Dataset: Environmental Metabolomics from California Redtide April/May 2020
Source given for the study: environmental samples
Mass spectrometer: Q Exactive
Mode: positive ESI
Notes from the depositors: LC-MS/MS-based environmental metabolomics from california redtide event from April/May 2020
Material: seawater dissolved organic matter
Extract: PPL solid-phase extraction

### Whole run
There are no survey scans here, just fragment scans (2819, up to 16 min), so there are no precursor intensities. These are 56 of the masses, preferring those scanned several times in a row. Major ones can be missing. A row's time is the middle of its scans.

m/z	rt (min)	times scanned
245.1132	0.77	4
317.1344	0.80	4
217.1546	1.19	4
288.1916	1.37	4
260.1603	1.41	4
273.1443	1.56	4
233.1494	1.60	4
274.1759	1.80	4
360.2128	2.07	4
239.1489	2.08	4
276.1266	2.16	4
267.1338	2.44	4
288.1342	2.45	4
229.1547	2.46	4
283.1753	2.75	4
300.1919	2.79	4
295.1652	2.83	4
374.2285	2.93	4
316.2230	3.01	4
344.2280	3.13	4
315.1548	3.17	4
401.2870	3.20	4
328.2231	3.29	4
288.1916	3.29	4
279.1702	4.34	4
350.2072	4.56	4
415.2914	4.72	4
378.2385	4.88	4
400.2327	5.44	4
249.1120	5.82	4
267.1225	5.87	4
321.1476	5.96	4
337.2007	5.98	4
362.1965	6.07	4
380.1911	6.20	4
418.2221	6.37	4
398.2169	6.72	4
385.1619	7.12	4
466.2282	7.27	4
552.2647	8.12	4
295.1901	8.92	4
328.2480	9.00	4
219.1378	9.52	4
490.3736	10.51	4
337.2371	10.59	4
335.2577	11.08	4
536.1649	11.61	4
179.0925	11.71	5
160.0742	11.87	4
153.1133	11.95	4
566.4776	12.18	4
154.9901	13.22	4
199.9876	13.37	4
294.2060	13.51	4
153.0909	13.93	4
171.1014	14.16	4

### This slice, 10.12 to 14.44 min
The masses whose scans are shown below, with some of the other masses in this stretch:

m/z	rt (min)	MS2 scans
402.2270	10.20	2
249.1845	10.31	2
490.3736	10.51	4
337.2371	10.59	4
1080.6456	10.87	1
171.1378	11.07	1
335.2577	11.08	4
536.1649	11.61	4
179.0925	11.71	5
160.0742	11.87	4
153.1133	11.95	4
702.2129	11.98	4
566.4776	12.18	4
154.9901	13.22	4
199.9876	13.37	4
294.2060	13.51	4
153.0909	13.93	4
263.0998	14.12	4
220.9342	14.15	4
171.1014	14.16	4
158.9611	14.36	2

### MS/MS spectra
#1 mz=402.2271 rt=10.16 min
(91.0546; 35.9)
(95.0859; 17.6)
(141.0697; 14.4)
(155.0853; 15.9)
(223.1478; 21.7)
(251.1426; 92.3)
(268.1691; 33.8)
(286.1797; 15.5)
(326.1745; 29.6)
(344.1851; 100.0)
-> Composition C23H32NO5+; not identified further. Confidence 0.95.
Assigned peaks: 91.0546 C7H7+; 95.0859 C7H11+; 141.0697 C11H9+; 155.0853 C12H11+; 223.1478 C17H19+; 251.1426 C18H19O+; 268.1691 C18H22NO+; 286.1797 C18H24NO2+; 326.1745 C20H24NO3+ (loss of C3H8O2); 344.1851 C20H26NO4+ (loss of C3H6O)

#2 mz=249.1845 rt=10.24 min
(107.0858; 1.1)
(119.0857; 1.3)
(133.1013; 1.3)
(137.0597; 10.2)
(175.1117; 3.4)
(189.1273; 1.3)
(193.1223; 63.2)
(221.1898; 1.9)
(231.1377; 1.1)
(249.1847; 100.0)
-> Likely 3',5'-Bis(tert-butyl)-4'-hydroxyacetophenone, CC(=O)c1cc(C(C)(C)C)c(O)c(C(C)(C)C)c1 (C16H24O2, [M+H]+). Confidence 0.83.
Assigned peaks: 137.0597 C8H9O2+; 175.1117 C12H15O+ (loss of C4H10O); 193.1223 C12H17O2+ (loss of C4H8); 249.1847 C16H25O2+ (precursor)
Chance of each structure for C16H24O2 [M+H]+: 3',5'-Bis(tert-butyl)-4'-hydroxyacetophenone, CC(=O)c1cc(C(C)(C)C)c(O)c(C(C)(C)C)c1: 83%; 1-(3,5-dibutyl-4-hydroxyphenyl)ethanone, CCCCc1cc(C(C)=O)cc(CCCC)c1O: 4%; other: 13%

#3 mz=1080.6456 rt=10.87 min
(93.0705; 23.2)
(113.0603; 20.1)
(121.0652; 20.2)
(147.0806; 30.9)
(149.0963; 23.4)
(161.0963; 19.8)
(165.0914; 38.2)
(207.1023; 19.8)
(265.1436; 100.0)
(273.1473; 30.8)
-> Best ion formula, uncertain: C57H94NO18+. Confidence 0.63.
Assigned peaks: 93.0705 C7H9+; 113.0603 C6H9O2+; 121.0652 C8H9O+; 147.0806 C10H11O+; 149.0963 C10H13O+; 161.0963 C11H13O+; 165.0914 C10H13O2+; 207.1023 C12H15O3+; 265.1436 C15H21O4+

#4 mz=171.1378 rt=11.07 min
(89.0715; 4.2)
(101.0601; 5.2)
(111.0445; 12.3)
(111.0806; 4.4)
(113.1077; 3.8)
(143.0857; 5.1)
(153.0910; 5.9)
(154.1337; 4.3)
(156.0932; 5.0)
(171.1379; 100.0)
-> Likely formula C10H18O2 ([M+H]+, ion C10H19O2+).

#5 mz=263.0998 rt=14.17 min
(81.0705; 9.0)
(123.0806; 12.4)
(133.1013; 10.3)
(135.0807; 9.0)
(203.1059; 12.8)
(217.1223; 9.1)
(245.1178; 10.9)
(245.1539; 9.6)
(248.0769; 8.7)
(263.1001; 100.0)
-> Likely formula C11H16N2O4 ([M+Na]+, ion C11H16N2NaO4+). This ion alone may not settle the call. Confidence 0.93.
Assigned peaks: 81.0705 C6H9+; 123.0806 C8H11O+; 135.0807 C9H11O+; 248.0769 C10H13N2NaO4+•; 263.1001 C11H16N2NaO4+ (precursor)

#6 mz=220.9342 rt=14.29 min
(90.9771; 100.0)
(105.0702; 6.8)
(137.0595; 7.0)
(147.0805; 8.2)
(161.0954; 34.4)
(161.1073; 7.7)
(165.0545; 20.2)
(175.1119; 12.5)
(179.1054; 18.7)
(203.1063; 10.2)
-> No confident match or formula.

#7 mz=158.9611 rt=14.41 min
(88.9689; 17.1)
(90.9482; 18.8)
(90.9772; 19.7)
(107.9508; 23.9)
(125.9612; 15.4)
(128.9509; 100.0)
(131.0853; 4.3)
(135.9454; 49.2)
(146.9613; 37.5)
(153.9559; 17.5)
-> Reads as inorganic or metal-containing ion. Confidence 0.80.

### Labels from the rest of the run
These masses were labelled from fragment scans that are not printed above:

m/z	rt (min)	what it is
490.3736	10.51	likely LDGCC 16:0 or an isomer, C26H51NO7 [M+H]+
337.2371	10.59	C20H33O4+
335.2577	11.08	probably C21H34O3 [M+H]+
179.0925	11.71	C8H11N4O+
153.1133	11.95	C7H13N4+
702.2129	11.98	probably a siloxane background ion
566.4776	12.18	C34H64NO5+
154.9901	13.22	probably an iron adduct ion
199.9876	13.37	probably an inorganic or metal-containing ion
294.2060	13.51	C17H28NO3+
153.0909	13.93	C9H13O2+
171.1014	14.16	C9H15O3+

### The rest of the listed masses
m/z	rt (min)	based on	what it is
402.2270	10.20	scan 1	C23H32NO5+
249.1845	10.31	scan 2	likely 3',5'-Bis(tert-butyl)-4'-hydroxyacetophenone, C16H24O2 [M+H]+, usually a lab contaminant
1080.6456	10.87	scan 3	tentatively C57H94NO18+
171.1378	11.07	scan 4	probably C10H18O2 [M+H]+
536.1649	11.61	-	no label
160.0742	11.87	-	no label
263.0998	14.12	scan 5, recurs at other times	probably C11H16N2O4 [M+Na]+ (perhaps background, or a peak's tail)
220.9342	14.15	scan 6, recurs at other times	no label (perhaps background, or a peak's tail)
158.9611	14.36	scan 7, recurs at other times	probably an inorganic or metal-containing ion (perhaps background, or a peak's tail)